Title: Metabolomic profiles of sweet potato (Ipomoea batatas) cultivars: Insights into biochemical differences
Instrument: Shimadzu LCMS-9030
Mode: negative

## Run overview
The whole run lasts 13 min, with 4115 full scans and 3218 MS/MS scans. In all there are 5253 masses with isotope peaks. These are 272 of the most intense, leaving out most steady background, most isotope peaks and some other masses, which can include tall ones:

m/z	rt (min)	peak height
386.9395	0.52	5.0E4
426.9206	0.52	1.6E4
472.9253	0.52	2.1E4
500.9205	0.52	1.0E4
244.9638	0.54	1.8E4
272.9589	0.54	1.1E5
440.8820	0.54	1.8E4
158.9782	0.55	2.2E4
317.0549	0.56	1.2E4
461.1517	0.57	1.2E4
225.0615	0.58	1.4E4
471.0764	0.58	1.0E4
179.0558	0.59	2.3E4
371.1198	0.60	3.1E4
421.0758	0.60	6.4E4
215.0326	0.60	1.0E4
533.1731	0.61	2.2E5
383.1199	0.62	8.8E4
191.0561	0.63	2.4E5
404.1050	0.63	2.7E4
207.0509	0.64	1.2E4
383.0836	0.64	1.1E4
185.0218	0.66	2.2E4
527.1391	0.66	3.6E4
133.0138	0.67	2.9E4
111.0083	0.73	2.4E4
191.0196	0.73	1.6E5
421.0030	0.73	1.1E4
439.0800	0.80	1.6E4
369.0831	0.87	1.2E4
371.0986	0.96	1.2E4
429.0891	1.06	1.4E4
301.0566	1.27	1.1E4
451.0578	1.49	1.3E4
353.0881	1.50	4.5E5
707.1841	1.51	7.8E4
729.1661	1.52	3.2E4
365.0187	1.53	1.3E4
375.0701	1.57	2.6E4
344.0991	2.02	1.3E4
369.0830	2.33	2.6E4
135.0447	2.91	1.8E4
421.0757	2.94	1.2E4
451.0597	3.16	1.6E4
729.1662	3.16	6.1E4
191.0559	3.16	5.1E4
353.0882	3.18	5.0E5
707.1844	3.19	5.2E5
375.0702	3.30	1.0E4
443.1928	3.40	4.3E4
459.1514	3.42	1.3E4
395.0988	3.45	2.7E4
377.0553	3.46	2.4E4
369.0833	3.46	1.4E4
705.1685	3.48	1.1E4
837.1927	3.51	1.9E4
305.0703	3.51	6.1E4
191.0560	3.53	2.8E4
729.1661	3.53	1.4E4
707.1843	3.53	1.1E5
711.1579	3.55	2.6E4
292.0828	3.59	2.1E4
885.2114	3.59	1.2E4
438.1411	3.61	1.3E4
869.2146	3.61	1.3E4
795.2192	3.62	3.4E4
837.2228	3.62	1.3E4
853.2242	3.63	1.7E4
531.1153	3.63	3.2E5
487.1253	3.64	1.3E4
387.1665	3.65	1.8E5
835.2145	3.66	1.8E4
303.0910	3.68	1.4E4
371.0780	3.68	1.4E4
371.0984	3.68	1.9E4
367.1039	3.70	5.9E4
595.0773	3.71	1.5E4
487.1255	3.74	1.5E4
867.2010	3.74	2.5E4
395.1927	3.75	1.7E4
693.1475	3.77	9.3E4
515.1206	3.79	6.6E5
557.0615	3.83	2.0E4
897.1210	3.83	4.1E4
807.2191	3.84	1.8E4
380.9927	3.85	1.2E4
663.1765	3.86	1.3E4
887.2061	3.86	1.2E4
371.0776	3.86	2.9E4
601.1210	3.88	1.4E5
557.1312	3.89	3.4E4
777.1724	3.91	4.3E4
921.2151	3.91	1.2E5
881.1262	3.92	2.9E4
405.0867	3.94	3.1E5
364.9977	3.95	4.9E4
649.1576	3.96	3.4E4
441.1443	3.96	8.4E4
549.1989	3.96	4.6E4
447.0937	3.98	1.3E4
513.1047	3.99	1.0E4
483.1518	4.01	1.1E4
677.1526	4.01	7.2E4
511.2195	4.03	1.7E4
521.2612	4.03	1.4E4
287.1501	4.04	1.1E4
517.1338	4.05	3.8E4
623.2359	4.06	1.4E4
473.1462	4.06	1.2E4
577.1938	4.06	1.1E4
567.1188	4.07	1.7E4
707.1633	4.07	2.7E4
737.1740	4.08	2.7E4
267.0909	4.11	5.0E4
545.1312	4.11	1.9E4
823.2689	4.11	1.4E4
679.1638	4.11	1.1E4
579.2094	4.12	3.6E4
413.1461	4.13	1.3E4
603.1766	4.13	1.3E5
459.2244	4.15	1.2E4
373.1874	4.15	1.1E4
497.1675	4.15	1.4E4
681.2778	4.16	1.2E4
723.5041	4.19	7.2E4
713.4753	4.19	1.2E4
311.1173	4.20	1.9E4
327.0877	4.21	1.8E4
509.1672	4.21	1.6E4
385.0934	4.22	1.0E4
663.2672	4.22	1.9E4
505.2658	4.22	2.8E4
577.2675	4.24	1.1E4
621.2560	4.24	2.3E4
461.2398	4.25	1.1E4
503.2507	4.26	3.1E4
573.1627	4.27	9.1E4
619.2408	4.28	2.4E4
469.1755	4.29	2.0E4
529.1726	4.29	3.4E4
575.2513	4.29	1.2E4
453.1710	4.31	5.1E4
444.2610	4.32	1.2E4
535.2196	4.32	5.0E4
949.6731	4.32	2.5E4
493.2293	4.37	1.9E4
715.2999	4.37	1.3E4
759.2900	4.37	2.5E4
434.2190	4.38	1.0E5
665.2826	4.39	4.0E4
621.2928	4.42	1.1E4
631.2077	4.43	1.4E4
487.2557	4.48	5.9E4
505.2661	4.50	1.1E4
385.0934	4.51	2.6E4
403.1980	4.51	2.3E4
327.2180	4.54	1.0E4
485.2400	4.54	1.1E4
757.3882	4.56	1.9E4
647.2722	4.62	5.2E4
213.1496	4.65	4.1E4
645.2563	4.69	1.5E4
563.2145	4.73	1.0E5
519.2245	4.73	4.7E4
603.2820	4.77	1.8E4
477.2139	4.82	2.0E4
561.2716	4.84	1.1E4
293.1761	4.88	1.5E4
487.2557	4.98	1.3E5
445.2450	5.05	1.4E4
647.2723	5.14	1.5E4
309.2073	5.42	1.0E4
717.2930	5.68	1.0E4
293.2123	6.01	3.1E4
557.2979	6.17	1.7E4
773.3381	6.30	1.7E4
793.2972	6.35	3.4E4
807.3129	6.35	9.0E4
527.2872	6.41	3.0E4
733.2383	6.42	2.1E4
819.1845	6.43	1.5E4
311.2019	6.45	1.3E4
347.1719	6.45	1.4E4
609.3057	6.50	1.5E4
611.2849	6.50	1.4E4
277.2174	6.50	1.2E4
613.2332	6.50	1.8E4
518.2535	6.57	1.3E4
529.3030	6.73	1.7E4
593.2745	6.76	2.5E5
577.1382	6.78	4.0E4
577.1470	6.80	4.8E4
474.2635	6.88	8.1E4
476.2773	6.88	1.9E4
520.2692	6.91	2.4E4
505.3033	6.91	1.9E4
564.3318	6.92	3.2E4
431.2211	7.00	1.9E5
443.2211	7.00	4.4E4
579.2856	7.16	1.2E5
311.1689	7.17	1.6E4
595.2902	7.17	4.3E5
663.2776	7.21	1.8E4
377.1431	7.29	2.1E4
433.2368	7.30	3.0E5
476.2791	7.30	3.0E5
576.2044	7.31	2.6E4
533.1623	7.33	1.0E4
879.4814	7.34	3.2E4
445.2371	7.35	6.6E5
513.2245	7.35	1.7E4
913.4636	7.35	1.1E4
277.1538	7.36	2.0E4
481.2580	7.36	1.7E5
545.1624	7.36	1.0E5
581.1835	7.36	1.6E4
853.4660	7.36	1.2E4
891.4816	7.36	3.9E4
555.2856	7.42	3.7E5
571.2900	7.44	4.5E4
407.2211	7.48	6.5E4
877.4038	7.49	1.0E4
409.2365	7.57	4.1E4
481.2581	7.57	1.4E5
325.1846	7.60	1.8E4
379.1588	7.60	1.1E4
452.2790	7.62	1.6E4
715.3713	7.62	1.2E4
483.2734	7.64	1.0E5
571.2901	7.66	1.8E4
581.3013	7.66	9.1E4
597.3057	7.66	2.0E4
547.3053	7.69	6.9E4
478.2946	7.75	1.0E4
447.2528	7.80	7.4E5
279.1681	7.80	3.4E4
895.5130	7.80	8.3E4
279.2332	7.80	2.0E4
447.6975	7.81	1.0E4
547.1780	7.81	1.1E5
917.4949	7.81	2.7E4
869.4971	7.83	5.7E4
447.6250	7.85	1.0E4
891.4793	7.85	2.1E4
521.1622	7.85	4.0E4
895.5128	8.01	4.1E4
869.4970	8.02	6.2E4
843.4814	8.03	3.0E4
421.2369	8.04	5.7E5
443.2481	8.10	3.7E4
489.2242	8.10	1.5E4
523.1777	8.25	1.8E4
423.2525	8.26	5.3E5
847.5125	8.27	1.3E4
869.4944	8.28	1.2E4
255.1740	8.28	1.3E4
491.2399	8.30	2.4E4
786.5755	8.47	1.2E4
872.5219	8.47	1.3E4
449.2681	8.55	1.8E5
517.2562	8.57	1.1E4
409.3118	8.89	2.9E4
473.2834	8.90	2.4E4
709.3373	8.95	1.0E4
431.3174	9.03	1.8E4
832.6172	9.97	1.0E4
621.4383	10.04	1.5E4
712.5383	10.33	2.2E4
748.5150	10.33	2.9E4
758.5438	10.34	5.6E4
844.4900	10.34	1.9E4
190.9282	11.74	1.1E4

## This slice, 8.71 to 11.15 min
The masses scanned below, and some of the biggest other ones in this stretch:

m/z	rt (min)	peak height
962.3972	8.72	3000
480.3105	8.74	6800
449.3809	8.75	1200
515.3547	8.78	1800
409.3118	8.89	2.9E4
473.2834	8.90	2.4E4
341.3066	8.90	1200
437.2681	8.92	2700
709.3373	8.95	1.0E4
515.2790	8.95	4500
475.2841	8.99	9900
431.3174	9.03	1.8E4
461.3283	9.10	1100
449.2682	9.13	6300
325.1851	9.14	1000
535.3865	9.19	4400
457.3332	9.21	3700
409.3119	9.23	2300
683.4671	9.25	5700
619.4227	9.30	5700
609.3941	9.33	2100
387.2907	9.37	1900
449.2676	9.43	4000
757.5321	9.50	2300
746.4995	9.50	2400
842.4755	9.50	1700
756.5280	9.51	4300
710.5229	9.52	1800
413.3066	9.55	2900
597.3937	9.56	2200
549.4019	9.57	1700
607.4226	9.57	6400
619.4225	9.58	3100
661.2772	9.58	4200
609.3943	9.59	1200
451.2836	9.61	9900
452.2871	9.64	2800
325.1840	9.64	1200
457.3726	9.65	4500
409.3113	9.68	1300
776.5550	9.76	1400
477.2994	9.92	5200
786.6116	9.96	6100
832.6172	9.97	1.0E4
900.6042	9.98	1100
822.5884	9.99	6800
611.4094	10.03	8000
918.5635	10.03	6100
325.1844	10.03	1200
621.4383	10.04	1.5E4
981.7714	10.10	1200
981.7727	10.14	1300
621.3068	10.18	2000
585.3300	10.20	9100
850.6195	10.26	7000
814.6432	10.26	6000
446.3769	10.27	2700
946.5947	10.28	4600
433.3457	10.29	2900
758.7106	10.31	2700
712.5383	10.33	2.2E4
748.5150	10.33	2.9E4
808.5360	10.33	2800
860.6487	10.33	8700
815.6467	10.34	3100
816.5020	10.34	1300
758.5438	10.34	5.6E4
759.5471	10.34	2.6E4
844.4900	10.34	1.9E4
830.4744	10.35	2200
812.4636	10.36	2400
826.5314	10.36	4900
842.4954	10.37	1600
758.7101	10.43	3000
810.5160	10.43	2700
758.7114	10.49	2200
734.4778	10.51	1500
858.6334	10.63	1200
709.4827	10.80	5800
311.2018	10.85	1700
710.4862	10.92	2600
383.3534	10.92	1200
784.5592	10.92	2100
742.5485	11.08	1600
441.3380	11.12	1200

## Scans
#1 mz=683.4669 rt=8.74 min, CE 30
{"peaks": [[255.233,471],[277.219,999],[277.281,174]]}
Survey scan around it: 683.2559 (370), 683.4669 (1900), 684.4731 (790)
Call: Composition C38H68O8P-; not identified further. A better scan would help confirm this.

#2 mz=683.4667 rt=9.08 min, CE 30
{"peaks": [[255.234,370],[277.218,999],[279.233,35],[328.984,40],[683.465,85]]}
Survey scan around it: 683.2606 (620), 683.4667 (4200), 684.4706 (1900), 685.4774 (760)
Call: Likely formula C38H69O8P ([M-H]-, ion C38H68O8P-). (p = 0.98). Class: Glycerophospholipids.
Assigned peaks: m/z 277.218 C18H29O2- | m/z 683.465 C38H68O8P- (precursor)
Chance of each structure for C38H69O8P [M-H]-: CCC=CCC=CCC=CCCCCCCCC(=O)OC(COC(=O)CCCCCCCCCCCCCCC)COP(=O)(O)OC, p=28% | CCC=CCC=CCC=CCCCCCCCC(=O)OCC(COP(=O)(O)OC)OC(=O)CCCCCCCCCCCCCCC (in silico), p=4% | none of these, p=68%

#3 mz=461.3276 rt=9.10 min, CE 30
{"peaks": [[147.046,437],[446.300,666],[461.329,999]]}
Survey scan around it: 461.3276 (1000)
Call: Best ion formula, uncertain: C28H45O5-. A better scan would help confirm this.

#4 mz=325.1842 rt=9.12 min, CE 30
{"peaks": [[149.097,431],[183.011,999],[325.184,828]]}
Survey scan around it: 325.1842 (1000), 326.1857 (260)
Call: [M-H]- of C18H30O3S; a weak lead is Dodecylbenzenesulfonic acid, CCCCCCCCCCCCc1ccc(S(=O)(=O)O)cc1 or something close to it. (p = 0.58). Class: Benzene and substituted derivatives. A better scan would help confirm this.
Assigned peaks: m/z 149.097 C10H13O- | m/z 183.011 C8H7O3S- | m/z 325.184 C18H29O3S- (precursor)
Chance of each structure for C18H30O3S [M-H]-: Dodecylbenzenesulfonic acid, CCCCCCCCCCCCc1ccc(S(=O)(=O)O)cc1, p=39% | 4-dodecan-3-ylbenzenesulfonic acid, CCCCCCCCCC(CC)c1ccc(S(=O)(=O)O)cc1, p=7% | 2-dodecylbenzenesulfonic acid, CCCCCCCCCCCCc1ccccc1S(=O)(=O)O, p=5% | 4-(4,6,8-trimethylnonan-2-yl)benzenesulfonic acid, CC(C)CC(C)CC(C)CC(C)c1ccc(S(=O)(=O)O)cc1, p=5% | none of these, p=44%

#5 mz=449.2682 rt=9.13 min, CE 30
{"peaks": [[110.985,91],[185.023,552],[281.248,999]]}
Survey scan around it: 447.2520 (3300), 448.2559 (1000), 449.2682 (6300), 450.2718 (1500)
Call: Likely formula C22H43O7P ([M-H]-, ion C22H42O7P-). (p = 0.97). Class: Glycerophospholipids.
Assigned peaks: m/z 110.985 CH4O4P- | m/z 281.248 C18H33O2-
Chance of each structure for C22H43O7P [M-H]-: CCCCCCCCC=CCCCCCCCC(=O)OCC(O)COP(=O)(O)OC, p=47% | CCCCCCCCC=CCCCCCCCC(=O)OC(CO)COP(=O)(O)OC, p=17% | (2-methoxy-3-phosphonooxypropyl) (Z)-octadec-9-enoate, CCCCCCCCC=CCCCCCCCC(=O)OCC(COP(=O)(O)O)OC, p=4% | none of these, p=32%

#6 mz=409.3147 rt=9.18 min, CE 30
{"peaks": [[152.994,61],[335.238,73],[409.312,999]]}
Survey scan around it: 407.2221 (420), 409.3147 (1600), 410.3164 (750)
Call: Best ion formula, uncertain: C28H41O2-. (p = 0.86).
Assigned peaks: m/z 335.238 C24H31O- (C4H10O lost) | m/z 409.312 C28H41O2- (precursor)

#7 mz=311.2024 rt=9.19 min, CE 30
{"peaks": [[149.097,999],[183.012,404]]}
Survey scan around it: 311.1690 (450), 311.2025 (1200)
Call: Likely formula C21H28O2 ([M-H]-, ion C21H27O2-). (p = 0.78). Class: Benzene and substituted derivatives.
Assigned peaks: m/z 149.097 C10H13O-
Chance of each structure for C21H28O2 [M-H]-: 2-[(3,5-diethyl-2-hydroxyphenyl)methyl]-4,6-diethylphenol, CCc1cc(CC)c(O)c(Cc2cc(CC)cc(CC)c2O)c1, p=10% | Cc1cc(Cc2cc(C)c(C(C)C)cc2O)c(O)cc1C(C)C, p=7% | 2-tert-butyl-6-[(3-tert-butyl-2-hydroxyphenyl)methyl]phenol, CC(C)(C)c1cccc(Cc2cccc(C(C)(C)C)c2O)c1O, p=6% | 4-tert-butyl-2-[(5-tert-butyl-2-hydroxyphenyl)methyl]phenol, CC(C)(C)c1ccc(O)c(Cc2cc(C(C)(C)C)ccc2O)c1, p=6% | none of these, p=71%

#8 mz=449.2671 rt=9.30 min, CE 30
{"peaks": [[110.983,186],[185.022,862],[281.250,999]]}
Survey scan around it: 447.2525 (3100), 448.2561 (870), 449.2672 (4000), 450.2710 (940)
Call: Best ion formula, uncertain: C22H42O7P-. A better scan would help confirm this.

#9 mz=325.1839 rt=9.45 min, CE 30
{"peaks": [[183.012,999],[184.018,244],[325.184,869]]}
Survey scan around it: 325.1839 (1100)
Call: Likely formula C18H30O3S ([M-H]-, ion C18H29O3S-). (p = 1.00). Class: Benzene and substituted derivatives.
Assigned peaks: m/z 183.012 C8H7O3S- | m/z 325.184 C18H29O3S- (precursor)
Chance of each structure for C18H30O3S [M-H]-: 4-dodecan-2-ylbenzenesulfonic acid, CCCCCCCCCCC(C)c1ccc(S(=O)(=O)O)cc1, p=18% | 4-dodecan-3-ylbenzenesulfonic acid, CCCCCCCCCC(CC)c1ccc(S(=O)(=O)O)cc1, p=12% | 4-dodecan-4-ylbenzenesulfonic acid, CCCCCCCCC(CCC)c1ccc(S(=O)(=O)O)cc1, p=5% | 4-dodecan-5-ylbenzenesulfonic acid, CCCCCCCC(CCCC)c1ccc(S(=O)(=O)O)cc1, p=3% | none of these, p=62%

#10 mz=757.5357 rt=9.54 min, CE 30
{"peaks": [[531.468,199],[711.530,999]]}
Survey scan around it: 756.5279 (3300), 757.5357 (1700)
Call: Best ion formula, uncertain: C41H74NO11-. What was isolated is the M+1 isotope of that ion. (p = 0.84)

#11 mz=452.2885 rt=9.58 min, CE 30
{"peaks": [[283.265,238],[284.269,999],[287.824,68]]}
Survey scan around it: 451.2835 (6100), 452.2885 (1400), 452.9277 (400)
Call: Best ion formula, uncertain: C22H44O7P-. What was isolated is the M+1 isotope of that ion.

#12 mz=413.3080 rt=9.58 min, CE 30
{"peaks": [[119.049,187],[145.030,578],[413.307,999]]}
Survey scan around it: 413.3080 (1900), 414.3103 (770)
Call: [M-H]- of C27H42O3; a weak lead is [(Z)-octadec-9-enyl] (E)-3-(4-hydroxyphenyl)prop-2-enoate, CCCCCCCCC=CCCCCCCCCOC(=O)C=Cc1ccc(O)cc1 or something close to it. (p = 0.54). Class: Cinnamic acids and derivatives. A better scan would help confirm this.
Assigned peaks: m/z 119.049 C8H7O- | m/z 145.030 C9H5O2- | m/z 413.307 C27H41O3- (precursor)

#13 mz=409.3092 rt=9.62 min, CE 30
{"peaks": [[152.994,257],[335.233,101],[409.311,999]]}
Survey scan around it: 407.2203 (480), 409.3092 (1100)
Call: Composition C28H41O2-; not identified further. A better scan would help confirm this.

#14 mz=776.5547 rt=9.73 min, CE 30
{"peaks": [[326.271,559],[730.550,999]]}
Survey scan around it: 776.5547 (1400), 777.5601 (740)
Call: Best ion formula, uncertain: C41H78NO12-. A better scan would help confirm this.

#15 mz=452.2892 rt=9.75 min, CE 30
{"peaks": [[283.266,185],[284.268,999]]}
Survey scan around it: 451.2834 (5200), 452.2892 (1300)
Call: Best ion formula, uncertain: C22H44O7P-. What was isolated is the M+1 isotope of that ion.

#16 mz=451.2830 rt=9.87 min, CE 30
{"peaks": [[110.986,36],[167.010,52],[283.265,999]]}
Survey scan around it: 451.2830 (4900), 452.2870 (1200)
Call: [M-H]- of C22H45O7P; a weak lead is CCCCCCCCCCCCCCCCCC(=O)OCC(O)COP(=O)(O)OC or something close to it. (p = 0.55). Class: Glycerophospholipids.
Assigned peaks: m/z 167.010 C4H8O5P- | m/z 283.265 C18H35O2-

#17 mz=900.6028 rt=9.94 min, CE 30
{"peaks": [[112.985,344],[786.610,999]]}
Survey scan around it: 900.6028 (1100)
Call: Best ion formula, uncertain: C46H87NNaO14-. Another ion of the same compound would help confirm this. (p = 0.85).
Assigned peaks: m/z 112.985 C2H2NaO4- | m/z 786.610 C44H84NO10-

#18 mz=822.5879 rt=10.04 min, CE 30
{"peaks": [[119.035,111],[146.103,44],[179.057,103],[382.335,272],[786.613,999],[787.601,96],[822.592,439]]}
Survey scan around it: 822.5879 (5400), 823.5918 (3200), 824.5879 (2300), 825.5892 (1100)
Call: Best ion formula, uncertain: C44H85ClNO10-. Another ion of the same compound would help confirm this.

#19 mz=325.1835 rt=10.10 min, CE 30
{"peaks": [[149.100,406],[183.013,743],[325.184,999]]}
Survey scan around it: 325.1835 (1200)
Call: Likely formula C18H30O3S ([M-H]-, ion C18H29O3S-). (p = 0.93). Class: Benzene and substituted derivatives. A better scan would help confirm this.
Assigned peaks: m/z 149.100 C7H17OS- | m/z 183.013 C8H7O3S- | m/z 325.184 C18H29O3S- (precursor)
Chance of each structure for C18H30O3S [M-H]-: 4-dodecan-2-ylbenzenesulfonic acid, CCCCCCCCCCC(C)c1ccc(S(=O)(=O)O)cc1, p=16% | 4-dodecan-3-ylbenzenesulfonic acid, CCCCCCCCCC(CC)c1ccc(S(=O)(=O)O)cc1, p=11% | 4-dodecan-4-ylbenzenesulfonic acid, CCCCCCCCC(CCC)c1ccc(S(=O)(=O)O)cc1, p=5% | 4-dodecan-5-ylbenzenesulfonic acid, CCCCCCCC(CCCC)c1ccc(S(=O)(=O)O)cc1, p=3% | none of these, p=65%

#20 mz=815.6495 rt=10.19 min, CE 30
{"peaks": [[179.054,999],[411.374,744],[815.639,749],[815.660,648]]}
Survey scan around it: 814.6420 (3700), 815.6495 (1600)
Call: Best ion formula, uncertain: C46H88NO10-. What was isolated is the M+1 isotope of that ion.

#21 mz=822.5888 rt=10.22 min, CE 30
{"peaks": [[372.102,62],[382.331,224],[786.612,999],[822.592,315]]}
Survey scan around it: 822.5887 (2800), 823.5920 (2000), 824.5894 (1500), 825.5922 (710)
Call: Tentatively the lipid HexCer 38:1;O4 (C44H85NO10, [M+Cl]-). (p = 0.60).
Assigned peaks: m/z 382.331 C23H44NO3- | m/z 786.612 C44H84NO10- (HCl lost) | m/z 822.592 C44H85ClNO10- (precursor)

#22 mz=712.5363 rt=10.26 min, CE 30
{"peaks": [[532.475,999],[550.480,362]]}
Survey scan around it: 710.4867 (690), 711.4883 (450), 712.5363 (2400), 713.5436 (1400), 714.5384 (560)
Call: Likely formula C40H75NO9 ([M-H]-, ion C40H74NO9-). (p = 0.72). Class: Sphingolipids.
Assigned peaks: m/z 532.475 C34H62NO3-

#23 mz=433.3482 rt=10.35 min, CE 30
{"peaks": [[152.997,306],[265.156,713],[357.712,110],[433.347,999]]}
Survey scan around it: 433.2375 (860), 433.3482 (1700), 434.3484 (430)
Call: Best ion formula, uncertain: C24H50O4P-. (p = 0.87). Class: Organic phosphoric acids and derivatives. A better scan would help confirm this.
Assigned peaks: m/z 265.156 C12H26O4P- | m/z 433.347 C24H50O4P- (precursor)
Chance of each structure for C24H51O4P [M-H]-: didodecyl hydrogen phosphate, CCCCCCCCCCCCOP(=O)(O)OCCCCCCCCCCCC, p=30% | didodecan-3-yl hydrogen phosphate, CCCCCCCCCC(CC)OP(=O)(O)OC(CC)CCCCCCCCC, p=5% | didodecan-2-yl hydrogen phosphate, CCCCCCCCCCC(C)OP(=O)(O)OC(C)CCCCCCCCCC, p=3% | none of these, p=62%

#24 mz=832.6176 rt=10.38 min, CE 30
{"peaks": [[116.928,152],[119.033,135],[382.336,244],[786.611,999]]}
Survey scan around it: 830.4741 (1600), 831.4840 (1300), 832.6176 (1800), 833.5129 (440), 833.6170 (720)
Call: Appears at about the same time as scan 21, and together they fit one molecule, C44H85NO10, as [M+Cl]- there and [M+HCOO]- here. The ion is then C45H86NO12-.
Assigned peaks: m/z 786.611 C44H84NO10- (CH2O2 lost)

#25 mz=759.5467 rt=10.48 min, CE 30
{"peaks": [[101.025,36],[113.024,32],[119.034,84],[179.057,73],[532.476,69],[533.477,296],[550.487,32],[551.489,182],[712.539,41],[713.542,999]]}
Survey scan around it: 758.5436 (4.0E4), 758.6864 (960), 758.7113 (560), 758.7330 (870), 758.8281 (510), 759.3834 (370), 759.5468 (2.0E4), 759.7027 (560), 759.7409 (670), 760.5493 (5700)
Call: Composition C41H76NO11-; not identified further. (p = 0.98) Class: Sphingolipids. What was isolated is the M+1 isotope of that ion.

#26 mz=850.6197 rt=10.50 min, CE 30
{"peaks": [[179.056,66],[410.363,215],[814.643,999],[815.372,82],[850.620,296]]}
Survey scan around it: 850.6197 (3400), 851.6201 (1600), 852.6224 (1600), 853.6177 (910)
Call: Likely formula C46H89NO10 ([M+Cl]-, ion C46H89ClNO10-). (p = 0.88). Class: Sphingolipids.
Assigned peaks: m/z 179.056 C6H11O6- | m/z 410.363 C25H48NO3- | m/z 814.643 C46H88NO10- (HCl lost) | m/z 850.620 C46H89ClNO10- (precursor)

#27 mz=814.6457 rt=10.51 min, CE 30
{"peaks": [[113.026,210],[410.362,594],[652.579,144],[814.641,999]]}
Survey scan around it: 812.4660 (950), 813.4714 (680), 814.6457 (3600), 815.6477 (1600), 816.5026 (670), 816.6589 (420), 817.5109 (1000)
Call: Appears at about the same time as scan 26, and together they fit one molecule, C46H89NO10, as [M+Cl]- there and [M-H]- here. Probably HexCer 40:1;O4, C46H89NO10, as [M-H]-. A better scan would help confirm this. (p = 0.76).
Assigned peaks: m/z 410.362 C25H48NO3- | m/z 652.579 C44H76O3-• | m/z 814.641 C46H88NO10- (precursor)

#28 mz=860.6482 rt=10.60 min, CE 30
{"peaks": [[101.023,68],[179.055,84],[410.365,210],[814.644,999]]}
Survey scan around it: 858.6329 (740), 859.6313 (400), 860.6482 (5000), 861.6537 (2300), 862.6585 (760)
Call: Elutes with scan 27, and the two masses fit one molecule, C46H89NO10, as [M-H]- there and [M+HCOO]- here. So this ion is probably C47H90NO12-.

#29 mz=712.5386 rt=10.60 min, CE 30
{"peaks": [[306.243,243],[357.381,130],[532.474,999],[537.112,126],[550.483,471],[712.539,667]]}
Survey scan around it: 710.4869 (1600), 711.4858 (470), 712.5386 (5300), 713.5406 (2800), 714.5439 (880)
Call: Likely formula C40H75NO9 ([M-H]-, ion C40H74NO9-). (p = 0.90). Class: Sphingolipids.
Assigned peaks: m/z 306.243 C19H32NO2- | m/z 532.474 C34H62NO3- | m/z 550.483 C34H64NO4- | m/z 712.539 C40H74NO9- (precursor)

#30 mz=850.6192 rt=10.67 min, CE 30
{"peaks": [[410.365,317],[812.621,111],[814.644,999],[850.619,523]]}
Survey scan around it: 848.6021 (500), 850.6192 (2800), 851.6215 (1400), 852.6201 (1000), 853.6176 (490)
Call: Elutes with scan 27, and together they fit one molecule, C46H89NO10, as [M-H]- there and [M+Cl]- here. Tentatively the lipid HexCer 40:1;O4 (C46H89NO10, [M+Cl]-). Another ion of the same compound would help confirm this. (p = 0.56).
Assigned peaks: m/z 410.365 C25H48NO3- | m/z 814.644 C46H88NO10- (HCl lost) | m/z 850.619 C46H89ClNO10- (precursor)

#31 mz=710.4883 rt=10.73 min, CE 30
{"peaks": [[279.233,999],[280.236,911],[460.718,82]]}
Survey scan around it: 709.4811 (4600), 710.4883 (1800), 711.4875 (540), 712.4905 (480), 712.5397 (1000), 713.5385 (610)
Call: [M-H]- of C40H71O8P; a weak lead is CCCCCC=CCC=CCCCCCCCC(=O)OCC(COP(=O)(O)OC)OC(=O)CCCCCCCC=CCC=CCCCCC or something close to it. (p = 0.67) Class: Glycerophospholipids. What was isolated is the M+1 isotope of that ion.

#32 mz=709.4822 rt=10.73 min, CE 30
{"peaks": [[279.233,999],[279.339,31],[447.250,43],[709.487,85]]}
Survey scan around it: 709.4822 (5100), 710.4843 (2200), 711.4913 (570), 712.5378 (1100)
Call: Likely CCCCCC=CCC=CCCCCCCCC(=O)OCC(COP(=O)(O)OC)OC(=O)CCCCCCCC=CCC=CCCCCC or a close isomer (C40H71O8P, [M-H]-). (p = 0.72). Class: Glycerophospholipids.
Assigned peaks: m/z 279.233 C18H31O2- | m/z 447.250 C22H40O7P- | m/z 709.487 C40H70O8P- (precursor)

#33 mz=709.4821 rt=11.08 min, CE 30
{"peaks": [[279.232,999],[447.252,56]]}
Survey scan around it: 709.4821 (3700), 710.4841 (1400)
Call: Likely formula C40H71O8P ([M-H]-, ion C40H70O8P-). (p = 0.98). Class: Glycerophospholipids.
Assigned peaks: m/z 279.232 C18H31O2- | m/z 447.252 C22H40O7P-
Chance of each structure for C40H71O8P [M-H]-: CCC=CCC=CCC=CCCCCCCCC(=O)OC(COC(=O)CCCCCCCC=CCCCCCCCC)COP(=O)(O)OC, p=25% | CCC=CCC=CCC=CCCCCCCCCCC(=O)OC(COC(=O)CCCCCCCC=CCCCCCC)COP(=O)(O)OC, p=7% | CCCCC=CCC=CCCCCCCCC(=O)OCC(COP(=O)(O)OCC)OC(=O)CCCCCCCC=CCC=CCCCCC, p=6% | CCCC=CCC=CCCCCCCCC(=O)OCC(COP(=O)(O)OCCC)OC(=O)CCCCCCCC=CCC=CCCCCC, p=4% | none of these, p=58%

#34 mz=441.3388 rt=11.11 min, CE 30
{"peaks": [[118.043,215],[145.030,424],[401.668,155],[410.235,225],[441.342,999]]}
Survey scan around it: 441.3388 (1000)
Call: Best ion formula, uncertain: C29H45O3-.

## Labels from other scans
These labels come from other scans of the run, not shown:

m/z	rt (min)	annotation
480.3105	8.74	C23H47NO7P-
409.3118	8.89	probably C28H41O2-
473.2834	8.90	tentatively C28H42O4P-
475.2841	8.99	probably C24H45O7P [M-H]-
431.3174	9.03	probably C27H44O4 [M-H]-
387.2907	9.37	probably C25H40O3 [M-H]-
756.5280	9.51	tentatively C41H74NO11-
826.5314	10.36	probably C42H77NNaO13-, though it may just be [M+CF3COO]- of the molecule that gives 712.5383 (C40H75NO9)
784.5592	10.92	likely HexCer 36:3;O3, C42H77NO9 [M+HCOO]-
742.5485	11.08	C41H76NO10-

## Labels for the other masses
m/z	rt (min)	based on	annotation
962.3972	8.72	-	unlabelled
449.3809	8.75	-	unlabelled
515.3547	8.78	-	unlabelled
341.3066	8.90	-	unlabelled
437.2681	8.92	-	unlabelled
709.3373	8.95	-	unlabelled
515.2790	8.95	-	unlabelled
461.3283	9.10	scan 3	tentatively C28H45O5-
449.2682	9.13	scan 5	probably C22H43O7P [M-H]-
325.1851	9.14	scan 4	tentatively Dodecylbenzenesulfonic acid or an isomer, C18H30O3S [M-H]-, usually a lab contaminant
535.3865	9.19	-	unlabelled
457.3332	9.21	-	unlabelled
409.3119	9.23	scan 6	tentatively C28H41O2-
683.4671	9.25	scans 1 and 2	probably C38H69O8P [M-H]-
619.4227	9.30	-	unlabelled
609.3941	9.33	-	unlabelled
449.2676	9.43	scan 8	tentatively C22H42O7P-
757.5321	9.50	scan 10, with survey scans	probably an isotope peak of 756.5280
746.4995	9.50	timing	probably [M+Cl]- of the molecule that gives 756.5280 (tentatively C40H73NO9)
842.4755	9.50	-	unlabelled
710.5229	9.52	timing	probably [M-H]- of the molecule that gives 756.5280 (tentatively C40H73NO9)
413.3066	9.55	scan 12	tentatively [(Z)-octadec-9-enyl] (E)-3-(4-hydroxyphenyl)prop-2-enoate or an isomer, C27H42O3 [M-H]-
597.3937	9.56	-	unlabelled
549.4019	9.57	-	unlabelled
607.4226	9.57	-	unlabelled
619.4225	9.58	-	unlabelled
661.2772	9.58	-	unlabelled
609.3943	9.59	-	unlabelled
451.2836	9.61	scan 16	tentatively CCCCCCCCCCCCCCCCCC(=O)OCC(O)COP(=O)(O)OC or an isomer, C22H45O7P [M-H]-
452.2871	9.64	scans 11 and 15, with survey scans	probably an isotope peak of 451.2836
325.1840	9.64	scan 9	probably C18H30O3S [M-H]-
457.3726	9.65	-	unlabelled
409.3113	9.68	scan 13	probably C28H41O2-
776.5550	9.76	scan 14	tentatively C41H78NO12-
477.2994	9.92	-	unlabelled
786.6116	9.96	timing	probably [M-H]- of the molecule that gives 822.5884 (tentatively HexCer 38:1;O4)
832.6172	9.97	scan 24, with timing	probably [M+HCOO]- of the molecule that gives 822.5884 (tentatively HexCer 38:1;O4)
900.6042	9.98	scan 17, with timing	tentatively C46H87NNaO14-, though it may just be [M+CF3COO]- of the molecule that gives 822.5884 (tentatively HexCer 38:1;O4)
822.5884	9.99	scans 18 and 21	tentatively HexCer 38:1;O4, C44H85NO10 [M+Cl]-
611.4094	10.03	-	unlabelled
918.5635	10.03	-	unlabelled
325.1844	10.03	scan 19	probably C18H30O3S [M-H]-
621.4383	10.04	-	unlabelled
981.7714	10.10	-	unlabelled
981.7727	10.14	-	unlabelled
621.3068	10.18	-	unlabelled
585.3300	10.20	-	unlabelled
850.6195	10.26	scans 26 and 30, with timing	probably [M+Cl]- of the molecule that gives 814.6432 (likely HexCer 40:1;O4)
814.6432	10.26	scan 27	likely HexCer 40:1;O4, C46H89NO10 [M-H]-
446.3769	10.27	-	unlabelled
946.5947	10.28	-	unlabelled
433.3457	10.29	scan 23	tentatively C24H50O4P-
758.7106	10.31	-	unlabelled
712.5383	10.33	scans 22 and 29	probably C40H75NO9 [M-H]-
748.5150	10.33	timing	probably [M+Cl]- of the molecule that gives 712.5383 (C40H75NO9)
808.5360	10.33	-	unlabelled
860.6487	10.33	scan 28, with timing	probably [M+HCOO]- of the molecule that gives 814.6432 (likely HexCer 40:1;O4)
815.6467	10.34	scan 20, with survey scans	probably an isotope peak of 814.6432
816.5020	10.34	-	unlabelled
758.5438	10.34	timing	probably [M+HCOO]- of the molecule that gives 712.5383 (C40H75NO9)
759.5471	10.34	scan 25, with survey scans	probably an isotope peak of 758.5438
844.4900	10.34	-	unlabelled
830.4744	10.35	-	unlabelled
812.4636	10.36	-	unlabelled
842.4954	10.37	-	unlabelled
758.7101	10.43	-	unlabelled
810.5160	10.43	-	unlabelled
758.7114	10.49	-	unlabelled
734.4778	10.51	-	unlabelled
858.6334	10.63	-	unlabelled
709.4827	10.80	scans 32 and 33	likely CCCCCC=CCC=CCCCCCCCC(=O)OCC(COP(=O)(O)OC)OC(=O)CCCCCCCC=CCC=CCCCCC or an isomer, C40H71O8P [M-H]-
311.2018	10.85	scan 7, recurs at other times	probably C21H28O2 [M-H]- (perhaps background, or a peak's tail)
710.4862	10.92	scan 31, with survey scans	probably an isotope peak of 709.4827
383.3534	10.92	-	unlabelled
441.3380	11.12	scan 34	tentatively C29H45O3-

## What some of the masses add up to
- At 9.51 min, 3 masses probably come from one molecule, C40H73NO9: 756.5280 [M+HCOO]-, 710.5229 [M-H]- and 746.4995 [M+Cl]-.
- At 9.99 min, 3 masses probably come from one molecule, tentatively HexCer 38:1;O4 (C44H85NO10): 822.5884 [M+Cl]-, 786.6116 [M-H]- and 832.6172 [M+HCOO]-.
- At 10.26 min, 3 masses probably come from one molecule, likely HexCer 40:1;O4 (C46H89NO10): 814.6432 [M-H]-, 860.6487 [M+HCOO]- and 850.6195 [M+Cl]-.
- At 10.33 min, 3 masses probably come from one molecule, C40H75NO9: 712.5383 [M-H]-, 758.5438 [M+HCOO]- and 748.5150 [M+Cl]-.